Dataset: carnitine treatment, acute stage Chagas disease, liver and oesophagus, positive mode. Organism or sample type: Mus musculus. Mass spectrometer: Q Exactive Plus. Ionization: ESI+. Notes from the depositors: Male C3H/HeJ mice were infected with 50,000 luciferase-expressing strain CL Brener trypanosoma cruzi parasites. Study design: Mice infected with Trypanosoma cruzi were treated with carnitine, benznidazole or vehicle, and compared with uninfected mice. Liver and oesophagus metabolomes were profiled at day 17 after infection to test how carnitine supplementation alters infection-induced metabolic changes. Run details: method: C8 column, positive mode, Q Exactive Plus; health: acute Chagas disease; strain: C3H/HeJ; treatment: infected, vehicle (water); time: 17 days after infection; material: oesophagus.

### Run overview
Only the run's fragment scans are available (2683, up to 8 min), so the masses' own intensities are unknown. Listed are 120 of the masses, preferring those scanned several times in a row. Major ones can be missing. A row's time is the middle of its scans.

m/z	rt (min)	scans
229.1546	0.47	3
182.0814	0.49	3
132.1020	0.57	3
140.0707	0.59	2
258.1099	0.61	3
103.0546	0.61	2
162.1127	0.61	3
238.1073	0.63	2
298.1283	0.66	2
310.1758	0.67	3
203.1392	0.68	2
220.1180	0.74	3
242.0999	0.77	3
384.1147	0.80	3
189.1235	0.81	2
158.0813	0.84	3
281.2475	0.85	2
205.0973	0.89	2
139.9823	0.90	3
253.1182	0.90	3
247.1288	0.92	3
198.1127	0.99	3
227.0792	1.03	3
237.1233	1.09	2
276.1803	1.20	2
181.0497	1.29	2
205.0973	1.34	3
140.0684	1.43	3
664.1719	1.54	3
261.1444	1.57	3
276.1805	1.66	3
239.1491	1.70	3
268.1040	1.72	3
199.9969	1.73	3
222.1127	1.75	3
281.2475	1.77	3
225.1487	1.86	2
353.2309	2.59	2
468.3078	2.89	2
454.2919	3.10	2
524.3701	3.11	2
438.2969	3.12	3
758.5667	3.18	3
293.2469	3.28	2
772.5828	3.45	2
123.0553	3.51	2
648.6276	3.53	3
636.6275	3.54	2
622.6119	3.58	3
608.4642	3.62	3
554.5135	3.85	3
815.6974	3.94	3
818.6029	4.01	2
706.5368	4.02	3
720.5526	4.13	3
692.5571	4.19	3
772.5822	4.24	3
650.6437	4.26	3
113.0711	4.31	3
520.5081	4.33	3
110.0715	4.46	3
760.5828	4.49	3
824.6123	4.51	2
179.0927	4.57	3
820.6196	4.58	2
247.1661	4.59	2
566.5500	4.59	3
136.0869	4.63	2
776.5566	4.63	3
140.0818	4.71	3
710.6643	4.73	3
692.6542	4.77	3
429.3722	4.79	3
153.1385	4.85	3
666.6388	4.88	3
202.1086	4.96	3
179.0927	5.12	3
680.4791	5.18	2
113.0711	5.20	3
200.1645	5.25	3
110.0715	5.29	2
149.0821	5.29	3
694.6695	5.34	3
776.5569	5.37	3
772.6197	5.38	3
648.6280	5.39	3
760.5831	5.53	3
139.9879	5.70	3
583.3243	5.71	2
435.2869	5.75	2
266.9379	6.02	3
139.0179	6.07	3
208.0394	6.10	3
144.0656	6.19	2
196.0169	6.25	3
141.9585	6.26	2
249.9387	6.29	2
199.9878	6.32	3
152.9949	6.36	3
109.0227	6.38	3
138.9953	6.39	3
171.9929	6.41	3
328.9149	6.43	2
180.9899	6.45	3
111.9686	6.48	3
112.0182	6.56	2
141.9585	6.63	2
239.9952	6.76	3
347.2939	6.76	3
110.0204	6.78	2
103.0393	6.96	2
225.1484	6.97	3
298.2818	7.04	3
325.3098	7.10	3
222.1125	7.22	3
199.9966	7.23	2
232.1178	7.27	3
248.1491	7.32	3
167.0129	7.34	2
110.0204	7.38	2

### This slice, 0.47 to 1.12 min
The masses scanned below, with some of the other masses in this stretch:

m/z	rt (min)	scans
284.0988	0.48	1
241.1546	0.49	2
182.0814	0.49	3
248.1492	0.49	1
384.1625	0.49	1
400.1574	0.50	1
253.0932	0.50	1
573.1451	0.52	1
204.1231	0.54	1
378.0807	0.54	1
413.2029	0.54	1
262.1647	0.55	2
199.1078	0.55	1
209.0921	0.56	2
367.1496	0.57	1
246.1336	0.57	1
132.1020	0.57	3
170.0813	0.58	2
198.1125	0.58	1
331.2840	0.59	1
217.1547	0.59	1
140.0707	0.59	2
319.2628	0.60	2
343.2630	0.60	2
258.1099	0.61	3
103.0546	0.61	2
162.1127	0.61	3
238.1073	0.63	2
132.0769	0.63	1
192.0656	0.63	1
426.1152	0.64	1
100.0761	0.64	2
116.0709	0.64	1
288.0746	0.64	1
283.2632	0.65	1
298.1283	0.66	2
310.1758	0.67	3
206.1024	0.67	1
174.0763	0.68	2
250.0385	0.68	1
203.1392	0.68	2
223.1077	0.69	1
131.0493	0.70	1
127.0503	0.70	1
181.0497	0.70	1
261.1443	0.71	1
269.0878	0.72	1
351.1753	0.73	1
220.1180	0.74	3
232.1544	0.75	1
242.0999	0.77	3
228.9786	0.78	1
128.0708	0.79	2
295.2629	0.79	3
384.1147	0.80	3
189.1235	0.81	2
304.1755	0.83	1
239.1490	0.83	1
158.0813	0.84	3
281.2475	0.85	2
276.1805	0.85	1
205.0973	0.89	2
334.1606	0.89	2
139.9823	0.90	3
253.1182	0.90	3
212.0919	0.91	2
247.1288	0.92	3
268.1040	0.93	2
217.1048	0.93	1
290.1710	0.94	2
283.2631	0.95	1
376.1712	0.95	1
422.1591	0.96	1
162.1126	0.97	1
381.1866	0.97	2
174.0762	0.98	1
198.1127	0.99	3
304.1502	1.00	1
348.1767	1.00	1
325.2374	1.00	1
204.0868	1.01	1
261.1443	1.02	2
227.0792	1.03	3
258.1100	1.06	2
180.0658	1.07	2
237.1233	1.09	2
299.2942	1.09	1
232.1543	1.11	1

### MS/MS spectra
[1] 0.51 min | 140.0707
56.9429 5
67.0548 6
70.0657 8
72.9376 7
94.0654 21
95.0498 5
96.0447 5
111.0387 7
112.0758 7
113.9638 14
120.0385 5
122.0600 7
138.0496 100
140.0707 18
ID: Tentative composition C7H10NO2+. A better scan would help confirm this. Much of the strong signal is not assigned to this ion.

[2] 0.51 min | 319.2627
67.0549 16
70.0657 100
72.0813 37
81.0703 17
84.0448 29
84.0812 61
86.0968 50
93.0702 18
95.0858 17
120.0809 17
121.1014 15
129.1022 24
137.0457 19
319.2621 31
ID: Low-mass fragments fit 121.1014 C9H13+, 95.0858 C7H11+, 93.0702 C7H9+, 86.0968 C5H12N+, 84.0812 C5H10N+, 84.0448 C4H6NO+, 81.0703 C6H9+, 72.0813 C4H10N+, 70.0657 C4H8N+, 67.0549 C5H7+. Often a marker: 86.0968 (leucine or isoleucine immonium), 84.0812 (lysine or pipecolate immonium), 84.0448 (glutamate or glutamine fragment); isomers are possible.

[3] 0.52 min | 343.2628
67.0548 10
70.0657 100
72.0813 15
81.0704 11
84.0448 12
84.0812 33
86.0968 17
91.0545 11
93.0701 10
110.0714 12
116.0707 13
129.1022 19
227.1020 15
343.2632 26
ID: Low-mass fragments fit 116.0707 C5H10NO2+, 110.0714 C5H8N3+, 93.0701 C7H9+, 91.0545 C7H7+, 86.0968 C5H12N+, 84.0812 C5H10N+, 84.0448 C4H6NO+, 81.0704 C6H9+, 72.0813 C4H10N+, 70.0657 C4H8N+, 67.0548 C5H7+. Often a marker: 86.0968 (leucine or isoleucine immonium), 84.0812 (lysine or pipecolate immonium), 70.0657 (proline immonium); isomers are possible.

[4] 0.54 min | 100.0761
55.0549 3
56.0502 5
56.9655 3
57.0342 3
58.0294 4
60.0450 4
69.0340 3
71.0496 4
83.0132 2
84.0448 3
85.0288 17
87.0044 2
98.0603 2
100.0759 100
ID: Composition C5H10NO+; not identified further.
Assigned peaks:
55.0549 = C4H7+ (CH3NO lost)
56.0502 = C3H6N+ (C2H4O lost)
57.0342 = C3H5O+ (C2H5N lost)
58.0294 = C2H4NO+ (C3H6 lost)
60.0450 = C2H6NO+ (C3H4 lost)
69.0340 = C4H5O+ (CH5N lost)
71.0496 = C4H7O+ (CH3N lost)
84.0448 = C4H6NO+ (CH4 lost)
100.0759 = C5H10NO+ (precursor)

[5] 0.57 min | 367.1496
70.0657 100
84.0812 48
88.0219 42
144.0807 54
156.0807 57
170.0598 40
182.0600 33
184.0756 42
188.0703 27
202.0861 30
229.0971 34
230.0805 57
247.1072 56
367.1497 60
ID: Candidate ion formulas, none certain: C17H23N2O7+, score 0.77; C18H27N2O2S2+, score 0.10. The first would be C17H22N2O7 as [M+H]+. If C17H23N2O7+: fragment formulas: 247.1072 C13H15N2O3+, 230.0805 C13H12NO3+, 229.0971 C13H13N2O2+, 202.0861 C12H12NO2+, 188.0703 C11H10NO2+, 184.0756 C12H10NO+, 182.0600 C12H8NO+, 170.0598 C11H8NO+, 156.0807 C11H10N+, 144.0807 C10H10N+, 84.0812 C5H10N+, 70.0657 C4H8N+.

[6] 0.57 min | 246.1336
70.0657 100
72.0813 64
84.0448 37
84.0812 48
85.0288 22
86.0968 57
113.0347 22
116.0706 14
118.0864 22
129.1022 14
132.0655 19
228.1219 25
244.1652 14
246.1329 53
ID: Ion C11H20NO5+, likely [M+H]+ of C11H19NO5; structure open. Class: Carboxylic acids and derivatives.
Assigned peaks:
70.0657 = C4H8N+
72.0813 = C4H10N+
84.0448 = C4H6NO+
84.0812 = C5H10N+
85.0288 = C4H5O2+
86.0968 = C5H12N+
116.0706 = C5H10NO2+
118.0864 = C5H12NO2+
132.0655 = C5H10NO3+
246.1329 = C11H20NO5+ (precursor)

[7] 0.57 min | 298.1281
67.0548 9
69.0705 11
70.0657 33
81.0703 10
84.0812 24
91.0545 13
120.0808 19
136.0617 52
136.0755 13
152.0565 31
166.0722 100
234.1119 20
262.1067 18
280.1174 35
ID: Ion C14H20NO6+, likely [M+H]+ of C14H19NO6; structure open. A better scan would help confirm this.
Structure candidates for C14H19NO6 [M+H]+, most likely first:
O=C(O)C(Cc1ccccc1)NCC(=O)C(O)C(O)CO: 16%
O=C(O)C(Cc1ccccc1)NCC1(O)OCC(O)C1O: 12%
none of these: 72%
Assigned peaks:
67.0548 = C5H7+
69.0705 = C5H9+
70.0657 = C4H8N+
81.0703 = C6H9+
84.0812 = C5H10N+
91.0545 = C7H7+
120.0808 = C8H10N+
136.0617 = C4H10NO4+
136.0755 = C8H10NO+
152.0565 = C4H10NO5+
166.0722 = C5H12NO5+
234.1119 = C13H16NO3+ (CH2O2 + H2O lost)
262.1067 = C14H16NO4+ (2 H2O lost)
280.1174 = C14H18NO5+ (H2O lost)

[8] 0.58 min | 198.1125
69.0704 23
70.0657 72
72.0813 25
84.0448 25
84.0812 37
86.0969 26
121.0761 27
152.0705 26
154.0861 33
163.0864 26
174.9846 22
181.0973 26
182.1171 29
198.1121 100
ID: Composition C10H16NO3+; not identified further.
Assigned peaks:
69.0704 = C5H9+
70.0657 = C4H8N+
72.0813 = C4H10N+
84.0448 = C4H6NO+
84.0812 = C5H10N+
86.0969 = C5H12N+
152.0705 = C8H10NO2+ (C2H6O lost)
154.0861 = C8H12NO2+ (C2H4O lost)
198.1121 = C10H16NO3+ (precursor)

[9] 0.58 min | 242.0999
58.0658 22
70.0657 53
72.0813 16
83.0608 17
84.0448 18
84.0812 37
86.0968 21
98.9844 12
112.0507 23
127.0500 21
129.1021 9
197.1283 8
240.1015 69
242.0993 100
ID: Tentative composition C9H17NNaO5+.
Structure candidates for C9H17NO5 [M+Na]+, most likely first:
pantothenic acid, CC(C)(CO)C(O)C(=O)NCCC(=O)O: 17%
none of these: 83%
Assigned peaks:
58.0658 = C3H8N+
70.0657 = C4H8N+
72.0813 = C4H10N+
84.0448 = C4H6NO+
84.0812 = C5H10N+
86.0968 = C5H12N+
242.0993 = C9H17NNaO5+ (precursor)

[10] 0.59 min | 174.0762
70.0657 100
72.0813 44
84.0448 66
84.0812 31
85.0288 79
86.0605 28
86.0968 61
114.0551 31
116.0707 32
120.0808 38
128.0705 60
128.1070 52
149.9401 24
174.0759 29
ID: Composition C7H12NO4+; not identified further. A better scan would help confirm this.
Assigned peaks:
70.0657 = C4H8N+
72.0813 = C4H10N+
84.0448 = C4H6NO+ (C3H6O3 lost)
84.0812 = C5H10N+ (C2H2O4 lost)
85.0288 = C4H5O2+ (C3H7NO2 lost)
86.0605 = C4H8NO+ (C3H4O3 lost)
86.0968 = C5H12N+ (C2O4 lost)
114.0551 = C5H8NO2+ (C2H4O2 lost)
116.0707 = C5H10NO2+ (C2H2O2 lost)
128.0705 = C6H10NO2+ (CH2O2 lost)
174.0759 = C7H12NO4+ (precursor)

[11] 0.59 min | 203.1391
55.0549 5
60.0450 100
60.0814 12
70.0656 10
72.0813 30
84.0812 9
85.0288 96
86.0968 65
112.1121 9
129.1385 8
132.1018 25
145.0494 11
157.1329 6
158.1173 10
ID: Composition C9H19N2O3+; not identified further.
Assigned peaks:
55.0549 = C4H7+
60.0450 = C2H6NO+
60.0814 = C3H10N+
70.0656 = C4H8N+
72.0813 = C4H10N+
84.0812 = C5H10N+
85.0288 = C4H5O2+
86.0968 = C5H12N+
112.1121 = C7H14N+ (C2H5NO3 lost)
129.1385 = C7H17N2+ (C2H2O3 lost)
132.1018 = C6H14NO2+ (C3H5NO lost)
157.1329 = C8H17N2O+ (CH2O2 lost)
158.1173 = C8H16NO2+ (CH3NO lost)

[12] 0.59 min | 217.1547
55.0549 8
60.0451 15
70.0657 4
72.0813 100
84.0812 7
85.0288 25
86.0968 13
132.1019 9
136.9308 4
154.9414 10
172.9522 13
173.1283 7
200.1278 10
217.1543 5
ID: Ion C10H21N2O3+, likely [M+H]+ of C10H20N2O3; structure open. Class: Carboxylic acids and derivatives.
Structure candidates for C10H20N2O3 [M+H]+, most likely first:
Valylvaline, CC(C)C(N)C(=O)NC(C(=O)O)C(C)C: 18%
2-(2-aminopentanoylamino)-3-methylbutanoic acid, CCCC(N)C(=O)NC(C(=O)O)C(C)C: 4%
none of these: 78%
Assigned peaks:
55.0549 = C4H7+
60.0451 = C2H6NO+
70.0657 = C4H8N+
72.0813 = C4H10N+
84.0812 = C5H10N+
85.0288 = C4H5O2+
86.0968 = C5H12N+
132.1019 = C6H14NO2+ (C4H7NO lost)
173.1283 = C8H17N2O2+ (C2H4O lost)
200.1278 = C10H18NO3+ (NH3 lost)
217.1543 = C10H21N2O3+ (precursor)

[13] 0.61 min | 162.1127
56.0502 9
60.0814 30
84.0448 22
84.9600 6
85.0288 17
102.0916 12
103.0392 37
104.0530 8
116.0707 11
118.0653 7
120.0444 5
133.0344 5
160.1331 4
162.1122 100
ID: Composition C7H16NO3+; not identified further. Class: Organonitrogen compounds.
Assigned peaks:
56.0502 = C3H6N+
60.0814 = C3H10N+
84.0448 = C4H6NO+
85.0288 = C4H5O2+
102.0916 = C5H12NO+ (C2H4O2 lost)
103.0392 = C4H7O3+ (C3H9N lost)
116.0707 = C5H10NO2+ (C2H6O lost)
162.1122 = C7H16NO3+ (precursor)

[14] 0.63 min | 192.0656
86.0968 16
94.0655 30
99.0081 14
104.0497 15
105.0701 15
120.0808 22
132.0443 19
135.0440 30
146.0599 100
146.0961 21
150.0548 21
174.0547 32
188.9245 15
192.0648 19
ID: Composition C10H10NO3+; not identified further.
Assigned peaks:
94.0655 = C6H8N+ (C4H2O3 lost)
99.0081 = C4H3O3+ (C6H7N lost)
104.0497 = C7H6N+ (C3H4O3 lost)
105.0701 = C8H9+ (C2HNO3 lost)
120.0808 = C8H10N+ (C2O3 lost)
132.0443 = C8H6NO+ (C2H4O2 lost)
135.0440 = C8H7O2+ (C2H3NO lost)
146.0599 = C9H8NO+ (CH2O2 lost)
150.0548 = C8H8NO2+ (C2H2O lost)
174.0547 = C10H8NO2+ (H2O lost)
192.0648 = C10H10NO3+ (precursor)

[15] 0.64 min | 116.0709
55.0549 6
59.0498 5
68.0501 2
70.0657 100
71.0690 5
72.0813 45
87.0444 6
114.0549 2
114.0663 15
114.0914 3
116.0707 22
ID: Composition C5H10NO2+; not identified further. Class: Carboxylic acids and derivatives. May be an in-source fragment.
Assigned peaks:
55.0549 = C4H7+ (CH3NO2 lost)
59.0498 = C3H7O+ (C2H3NO lost)
70.0657 = C4H8N+ (CH2O2 lost)
72.0813 = C4H10N+ (CO2 lost)
87.0444 = C4H7O2+ (CH3N lost)
116.0707 = C5H10NO2+ (precursor)

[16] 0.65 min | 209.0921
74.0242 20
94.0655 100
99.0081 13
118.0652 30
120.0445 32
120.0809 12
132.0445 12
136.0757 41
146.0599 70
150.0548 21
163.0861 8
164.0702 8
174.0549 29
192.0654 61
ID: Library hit: Kynurenine; C10H12N2O3; [M+H]+; Nc1ccccc1C(=O)CC(N)C(=O)O. Stereochemistry is not determined. (Organic oxygen compounds / Organooxygen compounds).
Assigned peaks:
74.0242 = C2H4NO2+
94.0655 = C6H8N+ (*c1ccccc1N)
99.0081 = C4H3O3+
118.0652 = C8H8N+ (C2H5NO3 lost)
120.0445 = C7H6NO+ (*C(=O)c1ccccc1N)
132.0445 = C8H6NO+ (C2H7NO2 lost)
136.0757 = C8H10NO+ (*CC(=O)c1ccccc1N)
146.0599 = C9H8NO+ (CH5NO2 lost)
150.0548 = C8H8NO2+ (C2H5NO lost)
163.0861 = C9H11N2O+ (CH2O2 lost)
164.0702 = C9H10NO2+ (CH3NO lost)
174.0549 = C10H8NO2+ (H2O + NH3 lost)
192.0654 = C10H10NO3+ (NH3 lost)

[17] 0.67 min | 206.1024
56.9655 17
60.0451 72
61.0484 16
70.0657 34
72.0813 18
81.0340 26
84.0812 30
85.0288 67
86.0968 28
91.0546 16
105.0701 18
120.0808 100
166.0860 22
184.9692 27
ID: Composition C8H16NO5+; not identified further. This ion alone may not settle the call.
Assigned peaks:
60.0451 = C2H6NO+
70.0657 = C4H8N+
72.0813 = C4H10N+
81.0340 = C5H5O+
84.0812 = C5H10N+
85.0288 = C4H5O2+
86.0968 = C5H12N+
91.0546 = C7H7+

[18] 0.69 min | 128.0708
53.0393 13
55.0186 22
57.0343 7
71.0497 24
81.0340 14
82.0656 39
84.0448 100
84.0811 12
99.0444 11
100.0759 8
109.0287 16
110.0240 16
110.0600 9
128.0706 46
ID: Composition C6H10NO2+; not identified further.
Assigned peaks:
53.0393 = C4H5+ (C2H5NO2 lost)
55.0186 = C3H3O+ (C3H7NO lost)
57.0343 = C3H5O+ (C3H5NO lost)
71.0497 = C4H7O+ (C2H3NO lost)
81.0340 = C5H5O+ (CH5NO lost)
82.0656 = C5H8N+ (CH2O2 lost)
84.0448 = C4H6NO+ (C2H4O lost)
84.0811 = C5H10N+ (CO2 lost)
99.0444 = C5H7O2+ (CH3N lost)
100.0759 = C5H10NO+ (CO lost)
110.0600 = C6H8NO+ (H2O lost)
128.0706 = C6H10NO2+ (precursor)

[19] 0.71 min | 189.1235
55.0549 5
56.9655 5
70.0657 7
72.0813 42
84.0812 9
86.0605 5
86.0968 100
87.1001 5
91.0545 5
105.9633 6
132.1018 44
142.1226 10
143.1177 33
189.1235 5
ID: Composition C8H17N2O3+; not identified further. Class: Carboxylic acids and derivatives.
Assigned peaks:
55.0549 = C4H7+
70.0657 = C4H8N+
72.0813 = C4H10N+
84.0812 = C5H10N+
86.0605 = C4H8NO+
86.0968 = C5H12N+
91.0545 = C7H7+
132.1018 = C6H14NO2+ (C2H3NO lost)
143.1177 = C7H15N2O+ (CH2O2 lost)
189.1235 = C8H17N2O3+ (precursor)

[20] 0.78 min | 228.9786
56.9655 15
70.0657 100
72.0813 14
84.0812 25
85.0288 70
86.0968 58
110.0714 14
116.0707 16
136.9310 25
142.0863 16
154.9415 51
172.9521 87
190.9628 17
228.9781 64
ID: Unassigned.

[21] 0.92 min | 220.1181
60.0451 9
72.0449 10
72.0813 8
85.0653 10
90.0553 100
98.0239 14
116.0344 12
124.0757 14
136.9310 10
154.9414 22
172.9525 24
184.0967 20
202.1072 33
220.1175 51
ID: Tentative: pantothenic acid (C9H17NO5, [M+H]+), CC(C)(CO)C(O)C(=O)NCCC(=O)O, or a close isomer. Belongs to Organic oxygen compounds > Organooxygen compounds.
Assigned peaks:
72.0449 = C3H6NO+
85.0653 = C5H9O+
90.0553 = C3H8NO2+
98.0239 = C4H4NO2+
116.0344 = C4H6NO3+
124.0757 = C7H10NO+
184.0967 = C9H14NO3+ (2 H2O lost)
202.1072 = C9H16NO4+ (H2O lost)
220.1175 = C9H18NO5+ (precursor)

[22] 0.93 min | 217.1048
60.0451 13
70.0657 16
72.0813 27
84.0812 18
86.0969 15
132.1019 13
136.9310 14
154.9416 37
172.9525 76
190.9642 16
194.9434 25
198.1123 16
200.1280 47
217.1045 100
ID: Likely inorganic or metal-containing ion. A better scan would help confirm this.

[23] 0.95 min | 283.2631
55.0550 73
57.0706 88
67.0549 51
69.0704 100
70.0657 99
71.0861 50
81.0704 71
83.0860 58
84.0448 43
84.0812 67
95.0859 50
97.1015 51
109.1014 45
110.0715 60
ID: Low-mass fragments fit 109.1014 C8H13+, 97.1015 C7H13+, 95.0859 C7H11+, 83.0860 C6H11+, 81.0704 C6H9+, 71.0861 C5H11+, 70.0657 C4H8N+, 69.0704 C5H9+, 67.0549 C5H7+, 57.0706 C4H9+, 55.0550 C4H7+. Often a marker: 70.0657 (proline immonium); isomers are possible.

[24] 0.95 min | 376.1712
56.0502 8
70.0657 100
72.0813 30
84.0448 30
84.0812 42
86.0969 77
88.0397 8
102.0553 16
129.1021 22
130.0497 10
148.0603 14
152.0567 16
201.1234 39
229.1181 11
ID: [M+H]+ of C15H25N3O8; a weak lead is Leu-Asp-Glu, CC(C)CC(N)C(=O)NC(CC(=O)O)C(=O)NC(CCC(=O)O)C(=O)O or something close to it. Class: Polypeptides.
Structure candidates for C15H25N3O8 [M+H]+, most likely first:
Leu-Asp-Glu, CC(C)CC(N)C(=O)NC(CC(=O)O)C(=O)NC(CCC(=O)O)C(=O)O: 8%
Leu-Glu-Asp, CC(C)CC(N)C(=O)NC(CCC(=O)O)C(=O)NC(CC(=O)O)C(=O)O: 8%
none of these: 84%
Assigned peaks:
56.0502 = C3H6N+
70.0657 = C4H8N+
72.0813 = C4H10N+
84.0448 = C4H6NO+
84.0812 = C5H10N+
86.0969 = C5H12N+
88.0397 = C3H6NO2+
102.0553 = C4H8NO2+
129.1021 = C6H13N2O+
130.0497 = C5H8NO3+
148.0603 = C5H10NO4+
201.1234 = C9H17N2O3+
229.1181 = C10H17N2O4+

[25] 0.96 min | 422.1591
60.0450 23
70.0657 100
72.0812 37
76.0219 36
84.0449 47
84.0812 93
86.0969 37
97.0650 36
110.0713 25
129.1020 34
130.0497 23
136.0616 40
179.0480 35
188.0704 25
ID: Ion C16H28N3O8S+, likely [M+H]+ of C16H27N3O8S; structure open. Class: Carboxylic acids and derivatives. A better scan would help confirm this.
Assigned peaks:
60.0450 = C2H6NO+
70.0657 = C4H8N+
72.0812 = C4H10N+
76.0219 = C2H6NS+
84.0449 = C4H6NO+
84.0812 = C5H10N+
86.0969 = C5H12N+
97.0650 = C6H9O+
110.0713 = C5H8N3+
129.1020 = C6H13N2O+
130.0497 = C5H8NO3+
136.0616 = C4H10NO4+
188.0704 = C11H10NO2+

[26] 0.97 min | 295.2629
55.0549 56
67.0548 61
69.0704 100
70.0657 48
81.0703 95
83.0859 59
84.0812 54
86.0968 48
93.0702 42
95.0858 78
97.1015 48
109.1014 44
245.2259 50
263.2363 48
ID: Low-mass fragments fit 109.1014 C8H13+, 97.1015 C7H13+, 95.0858 C7H11+, 93.0702 C7H9+, 86.0968 C5H12N+, 84.0812 C5H10N+, 83.0859 C6H11+, 81.0703 C6H9+, 70.0657 C4H8N+, 69.0704 C5H9+, 67.0548 C5H7+, 55.0549 C4H7+. Often a marker: 86.0968 (leucine or isoleucine immonium), 84.0812 (lysine or pipecolate immonium), 70.0657 (proline immonium); isomers are possible.

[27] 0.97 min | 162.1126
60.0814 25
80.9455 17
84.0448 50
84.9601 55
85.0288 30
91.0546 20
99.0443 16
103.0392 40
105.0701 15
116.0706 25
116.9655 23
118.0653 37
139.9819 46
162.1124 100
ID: Tentative composition C7H16NO3+.
Assigned peaks:
60.0814 = C3H10N+
84.0448 = C4H6NO+
85.0288 = C4H5O2+
91.0546 = C7H7+
99.0443 = C5H7O2+
103.0392 = C4H7O3+ (C3H9N lost)
116.0706 = C5H10NO2+ (C2H6O lost)
162.1124 = C7H16NO3+ (precursor)

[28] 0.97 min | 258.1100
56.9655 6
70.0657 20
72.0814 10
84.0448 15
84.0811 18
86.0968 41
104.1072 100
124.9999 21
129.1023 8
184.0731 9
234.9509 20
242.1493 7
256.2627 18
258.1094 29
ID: Low-mass fragments fit 104.1072 C5H14NO+, 86.0968 C5H12N+, 84.0811 C5H10N+, 84.0448 C4H6NO+, 72.0814 C4H10N+, 70.0657 C4H8N+. Often a marker: 104.1072 (choline), 84.0811 (lysine or pipecolate immonium), 70.0657 (proline immonium); isomers are possible. Candidate ion formulas, none certain: C8H21NO6P+, score 0.49. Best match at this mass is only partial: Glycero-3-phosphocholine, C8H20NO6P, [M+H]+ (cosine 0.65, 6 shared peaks).

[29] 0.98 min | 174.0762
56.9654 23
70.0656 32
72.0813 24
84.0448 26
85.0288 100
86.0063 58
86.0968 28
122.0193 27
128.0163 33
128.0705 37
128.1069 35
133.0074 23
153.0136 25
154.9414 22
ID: Composition C7H12NO4+; not identified further. A better scan would help confirm this.

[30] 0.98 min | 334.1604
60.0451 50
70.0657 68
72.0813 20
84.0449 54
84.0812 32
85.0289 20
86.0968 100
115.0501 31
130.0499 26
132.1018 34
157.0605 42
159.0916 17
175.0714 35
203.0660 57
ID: Ion C13H24N3O7+, likely [M+H]+ of C13H23N3O7; structure open. Class: Polypeptides.
Structure candidates for C13H23N3O7 [M+H]+, most likely first:
Ser-Asp-Ile, CCC(C)C(NC(=O)C(CC(=O)O)NC(=O)C(N)CO)C(=O)O: 28%
Ser-Asp-Leu, CC(C)CC(NC(=O)C(CC(=O)O)NC(=O)C(N)CO)C(=O)O: 4%
none of these: 68%
Assigned peaks:
60.0451 = C2H6NO+
70.0657 = C4H8N+
72.0813 = C4H10N+
84.0449 = C4H6NO+
84.0812 = C5H10N+
85.0289 = C4H5O2+
86.0968 = C5H12N+
115.0501 = C4H7N2O2+
130.0499 = C5H8NO3+
132.1018 = C6H14NO2+
157.0605 = C6H9N2O3+
159.0916 = C10H11N2+
175.0714 = C6H11N2O4+
203.0660 = C7H11N2O5+

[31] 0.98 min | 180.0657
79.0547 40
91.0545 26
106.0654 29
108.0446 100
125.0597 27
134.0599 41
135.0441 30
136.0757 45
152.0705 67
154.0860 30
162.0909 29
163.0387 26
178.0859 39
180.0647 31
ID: Composition C9H10NO3+; not identified further. A better scan would help confirm this.
Assigned peaks:
79.0547 = C6H7+
91.0545 = C7H7+ (C2H3NO3 lost)
106.0654 = C7H8N+ (C2H2O3 lost)
108.0446 = C6H6NO+ (C3H4O2 lost)
125.0597 = C7H9O2+ (C2HNO lost)
134.0599 = C8H8NO+ (CH2O2 lost)
135.0441 = C8H7O2+ (CH3NO lost)
136.0757 = C8H10NO+ (CO2 lost)
152.0705 = C8H10NO2+ (CO lost)
163.0387 = C9H7O3+ (NH3 lost)
180.0647 = C9H10NO3+ (precursor)

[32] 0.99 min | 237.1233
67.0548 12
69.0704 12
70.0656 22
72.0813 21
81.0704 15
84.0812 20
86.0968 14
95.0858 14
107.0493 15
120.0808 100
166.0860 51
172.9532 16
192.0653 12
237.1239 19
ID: [M+H]+ of C12H16N2O3; a weak lead is Ala-phe, CC(N)C(=O)NC(Cc1ccccc1)C(=O)O or something close to it. Class: Carboxylic acids and derivatives.
Structure candidates for C12H16N2O3 [M+H]+, most likely first:
Ala-phe, CC(N)C(=O)NC(Cc1ccccc1)C(=O)O: 40%
none of these: 60%
Assigned peaks:
67.0548 = C5H7+
69.0704 = C5H9+
70.0656 = C4H8N+
72.0813 = C4H10N+
81.0704 = C6H9+
84.0812 = C5H10N+
86.0968 = C5H12N+
95.0858 = C7H11+
107.0493 = C7H7O+
120.0808 = C8H10N+
166.0860 = C9H12NO2+ (C3H5NO lost)
192.0653 = C10H10NO3+ (C2H7N lost)
237.1239 = C12H17N2O3+ (precursor)

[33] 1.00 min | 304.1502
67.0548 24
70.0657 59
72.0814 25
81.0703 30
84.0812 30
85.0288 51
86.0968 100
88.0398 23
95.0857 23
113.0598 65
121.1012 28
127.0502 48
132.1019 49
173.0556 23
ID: Ion C12H22N3O6+, likely [M+H]+ of C12H21N3O6; structure open. A better scan would help confirm this.
Structure candidates for C12H21N3O6 [M+H]+, most likely first:
Gly-Asp-Ile, CCC(C)C(NC(=O)C(CC(=O)O)NC(=O)CN)C(=O)O: 7%
Gly-Asp-Leu, CC(C)CC(NC(=O)C(CC(=O)O)NC(=O)CN)C(=O)O: 4%
none of these: 89%
Assigned peaks:
67.0548 = C5H7+
70.0657 = C4H8N+
72.0814 = C4H10N+
81.0703 = C6H9+
84.0812 = C5H10N+
85.0288 = C4H5O2+
86.0968 = C5H12N+
88.0398 = C3H6NO2+
95.0857 = C7H11+
113.0598 = C6H9O2+
121.1012 = C9H13+
127.0502 = C5H7N2O2+
132.1019 = C6H14NO2+
173.0556 = C6H9N2O4+

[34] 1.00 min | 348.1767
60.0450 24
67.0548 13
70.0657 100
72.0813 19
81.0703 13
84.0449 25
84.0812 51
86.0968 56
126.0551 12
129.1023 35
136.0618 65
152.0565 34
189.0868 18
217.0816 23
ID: Ion C14H26N3O7+, likely [M+H]+ of C14H25N3O7; structure open.
Structure candidates for C14H25N3O7 [M+H]+, most likely first:
Thr-Asp-Leu, CC(C)CC(NC(=O)C(CC(=O)O)NC(=O)C(N)C(C)O)C(=O)O: 8%
Thr-Asp-Ile, CCC(C)C(NC(=O)C(CC(=O)O)NC(=O)C(N)C(C)O)C(=O)O: 5%
Ser-Glu-Leu, CC(C)CC(NC(=O)C(CCC(=O)O)NC(=O)C(N)CO)C(=O)O: 5%
none of these: 82%
Assigned peaks:
60.0450 = C2H6NO+
67.0548 = C5H7+
70.0657 = C4H8N+
72.0813 = C4H10N+
81.0703 = C6H9+
84.0449 = C4H6NO+
84.0812 = C5H10N+
86.0968 = C5H12N+
126.0551 = C6H8NO2+
129.1023 = C6H13N2O+
152.0565 = C4H10NO5+
189.0868 = C7H13N2O4+
217.0816 = C8H13N2O5+

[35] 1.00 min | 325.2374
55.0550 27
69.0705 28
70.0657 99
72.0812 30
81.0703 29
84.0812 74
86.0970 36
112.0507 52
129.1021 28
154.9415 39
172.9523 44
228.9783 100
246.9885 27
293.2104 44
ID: Low-mass fragments fit 112.0507 C4H6N3O+, 86.0970 C5H12N+, 84.0812 C5H10N+, 81.0703 C6H9+, 72.0812 C4H10N+, 70.0657 C4H8N+, 69.0705 C5H9+, 55.0550 C4H7+. Often a marker: 86.0970 (leucine or isoleucine immonium), 84.0812 (lysine or pipecolate immonium), 70.0657 (proline immonium); isomers are possible.

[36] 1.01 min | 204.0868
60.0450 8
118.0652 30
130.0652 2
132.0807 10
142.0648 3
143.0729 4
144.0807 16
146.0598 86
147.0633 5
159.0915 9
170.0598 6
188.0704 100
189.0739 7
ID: Tentative composition C8H14NO5+. A better scan would help confirm this. Much of the strong signal is not assigned to this ion.

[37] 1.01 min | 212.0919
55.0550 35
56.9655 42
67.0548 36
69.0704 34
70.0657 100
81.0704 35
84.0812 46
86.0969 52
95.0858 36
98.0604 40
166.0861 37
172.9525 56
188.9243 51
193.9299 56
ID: Tentative composition C10H14NO4+.
Assigned peaks:
55.0550 = C4H7+
67.0548 = C5H7+
69.0704 = C5H9+
70.0657 = C4H8N+
81.0704 = C6H9+
84.0812 = C5H10N+
95.0858 = C7H11+
98.0604 = C5H8NO+
166.0861 = C9H12NO2+ (CH2O2 lost)

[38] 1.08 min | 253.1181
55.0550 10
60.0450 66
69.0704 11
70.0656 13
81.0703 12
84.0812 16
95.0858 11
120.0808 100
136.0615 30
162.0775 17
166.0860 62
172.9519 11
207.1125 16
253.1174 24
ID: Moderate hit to Ser-phe, C(Cc1ccccc1)(NC(=O)C(N)CO)C(=O)O; C12H16N2O4 as [M+H]+. The formula is firmer than the structure. Belongs to Carboxylic acids and derivatives.
Assigned peaks:
60.0450 = C2H6NO+
69.0704 = C5H9+
70.0656 = C4H8N+
81.0703 = C6H9+
84.0812 = C5H10N+
95.0858 = C7H11+
120.0808 = C8H10N+
166.0860 = C9H12NO2+ (C3H5NO2 lost)
207.1125 = C11H15N2O2+ (CH2O2 lost)
253.1174 = C12H17N2O4+ (precursor)

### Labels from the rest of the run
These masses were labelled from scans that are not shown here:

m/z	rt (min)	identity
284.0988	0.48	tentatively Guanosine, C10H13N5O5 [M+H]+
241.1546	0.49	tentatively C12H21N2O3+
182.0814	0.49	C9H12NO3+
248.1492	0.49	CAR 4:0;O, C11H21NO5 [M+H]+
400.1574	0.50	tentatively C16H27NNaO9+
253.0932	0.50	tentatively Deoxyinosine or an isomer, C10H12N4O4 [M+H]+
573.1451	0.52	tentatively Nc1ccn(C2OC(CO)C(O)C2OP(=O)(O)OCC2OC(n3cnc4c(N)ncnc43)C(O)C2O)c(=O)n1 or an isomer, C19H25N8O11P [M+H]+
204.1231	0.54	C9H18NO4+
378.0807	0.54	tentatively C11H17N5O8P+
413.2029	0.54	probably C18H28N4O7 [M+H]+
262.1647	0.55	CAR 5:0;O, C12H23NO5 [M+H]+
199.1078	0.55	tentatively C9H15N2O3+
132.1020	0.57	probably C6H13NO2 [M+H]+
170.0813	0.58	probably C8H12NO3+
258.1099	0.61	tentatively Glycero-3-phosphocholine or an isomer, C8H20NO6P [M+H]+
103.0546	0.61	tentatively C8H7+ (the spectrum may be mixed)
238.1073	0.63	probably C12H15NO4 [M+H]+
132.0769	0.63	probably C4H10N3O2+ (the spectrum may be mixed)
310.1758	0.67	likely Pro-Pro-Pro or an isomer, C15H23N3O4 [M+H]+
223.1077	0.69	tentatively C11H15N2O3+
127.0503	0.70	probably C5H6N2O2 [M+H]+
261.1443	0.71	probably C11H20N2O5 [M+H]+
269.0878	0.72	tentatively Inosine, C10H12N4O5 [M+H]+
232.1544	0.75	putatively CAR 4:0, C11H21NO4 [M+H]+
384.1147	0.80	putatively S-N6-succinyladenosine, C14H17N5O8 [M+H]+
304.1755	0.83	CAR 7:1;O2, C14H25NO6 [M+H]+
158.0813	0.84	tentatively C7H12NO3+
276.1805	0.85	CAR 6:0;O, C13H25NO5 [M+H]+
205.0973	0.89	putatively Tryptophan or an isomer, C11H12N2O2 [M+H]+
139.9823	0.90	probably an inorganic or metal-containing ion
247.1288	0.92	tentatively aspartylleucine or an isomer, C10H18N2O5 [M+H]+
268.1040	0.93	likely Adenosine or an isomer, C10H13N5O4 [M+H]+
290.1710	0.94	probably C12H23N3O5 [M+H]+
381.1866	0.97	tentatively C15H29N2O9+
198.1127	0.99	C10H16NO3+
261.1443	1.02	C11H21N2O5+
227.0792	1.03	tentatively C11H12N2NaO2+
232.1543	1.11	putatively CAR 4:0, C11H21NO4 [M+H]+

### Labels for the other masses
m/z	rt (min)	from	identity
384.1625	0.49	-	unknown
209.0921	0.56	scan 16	putatively Kynurenine, C10H12N2O3 [M+H]+
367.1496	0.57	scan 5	unknown
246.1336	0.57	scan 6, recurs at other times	probably C11H19NO5 [M+H]+ (perhaps background, or a peak's tail)
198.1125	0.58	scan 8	C10H16NO3+
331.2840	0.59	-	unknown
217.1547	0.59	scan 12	probably C10H20N2O3 [M+H]+
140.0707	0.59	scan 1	tentatively C7H10NO2+ (the spectrum may be mixed)
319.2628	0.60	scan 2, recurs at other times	unknown (perhaps background, or a peak's tail)
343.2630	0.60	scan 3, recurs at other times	unknown (perhaps background, or a peak's tail)
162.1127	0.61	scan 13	C7H16NO3+
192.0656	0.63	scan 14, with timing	probably [M+H-NH3]+ of the molecule that gives 209.0921 (putatively Kynurenine)
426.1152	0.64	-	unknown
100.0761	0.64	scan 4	C5H10NO+
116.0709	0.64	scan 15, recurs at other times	C5H10NO2+ (perhaps background, or a peak's tail)
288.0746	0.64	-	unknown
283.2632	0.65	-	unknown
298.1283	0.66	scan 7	probably C14H19NO6 [M+H]+
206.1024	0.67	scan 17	probably C8H16NO5+
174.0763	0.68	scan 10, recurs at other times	probably C7H12NO4+ (perhaps background, or a peak's tail)
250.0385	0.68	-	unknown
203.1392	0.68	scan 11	C9H19N2O3+
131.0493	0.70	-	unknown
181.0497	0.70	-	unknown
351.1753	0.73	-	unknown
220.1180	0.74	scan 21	tentatively pantothenic acid or an isomer, C9H17NO5 [M+H]+
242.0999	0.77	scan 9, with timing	probably [M+Na]+ of the molecule that gives 220.1180 (tentatively pantothenic acid or an isomer)
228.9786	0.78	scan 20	unknown
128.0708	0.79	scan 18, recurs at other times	C6H10NO2+ (perhaps background, or a peak's tail)
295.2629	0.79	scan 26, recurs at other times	unknown (perhaps background, or a peak's tail)
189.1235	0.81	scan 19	C8H17N2O3+
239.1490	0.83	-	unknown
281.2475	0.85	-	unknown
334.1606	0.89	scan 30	probably C13H23N3O7 [M+H]+
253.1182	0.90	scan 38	tentatively Ser-phe or an isomer, C12H16N2O4 [M+H]+
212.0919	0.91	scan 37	tentatively C10H14NO4+
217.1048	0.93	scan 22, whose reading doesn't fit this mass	unknown
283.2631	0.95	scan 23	unknown
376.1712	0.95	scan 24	tentatively Leu-Asp-Glu or an isomer, C15H25N3O8 [M+H]+
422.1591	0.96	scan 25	probably C16H27N3O8S [M+H]+
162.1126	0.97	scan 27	tentatively C7H16NO3+
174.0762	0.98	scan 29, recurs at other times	probably C7H12NO4+ (perhaps background, or a peak's tail)
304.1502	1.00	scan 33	probably C12H21N3O6 [M+H]+
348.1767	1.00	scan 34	probably C14H25N3O7 [M+H]+
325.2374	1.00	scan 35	unknown
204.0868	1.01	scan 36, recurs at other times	tentatively C8H14NO5+ (the spectrum may be mixed) (perhaps background, or a peak's tail)
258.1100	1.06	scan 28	unknown
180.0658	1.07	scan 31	probably C9H10NO3+
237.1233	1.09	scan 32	tentatively Ala-phe or an isomer, C12H16N2O3 [M+H]+
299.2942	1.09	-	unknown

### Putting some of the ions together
- At 0.56 min, 2 masses probably come from one molecule, putatively Kynurenine (C10H12N2O3): 209.0921 [M+H]+ and 192.0656 [M+H-NH3]+.
- At 0.74 min, 2 masses probably come from one molecule, tentatively pantothenic acid or an isomer (C9H17NO5): 220.1180 [M+H]+ and 242.0999 [M+Na]+.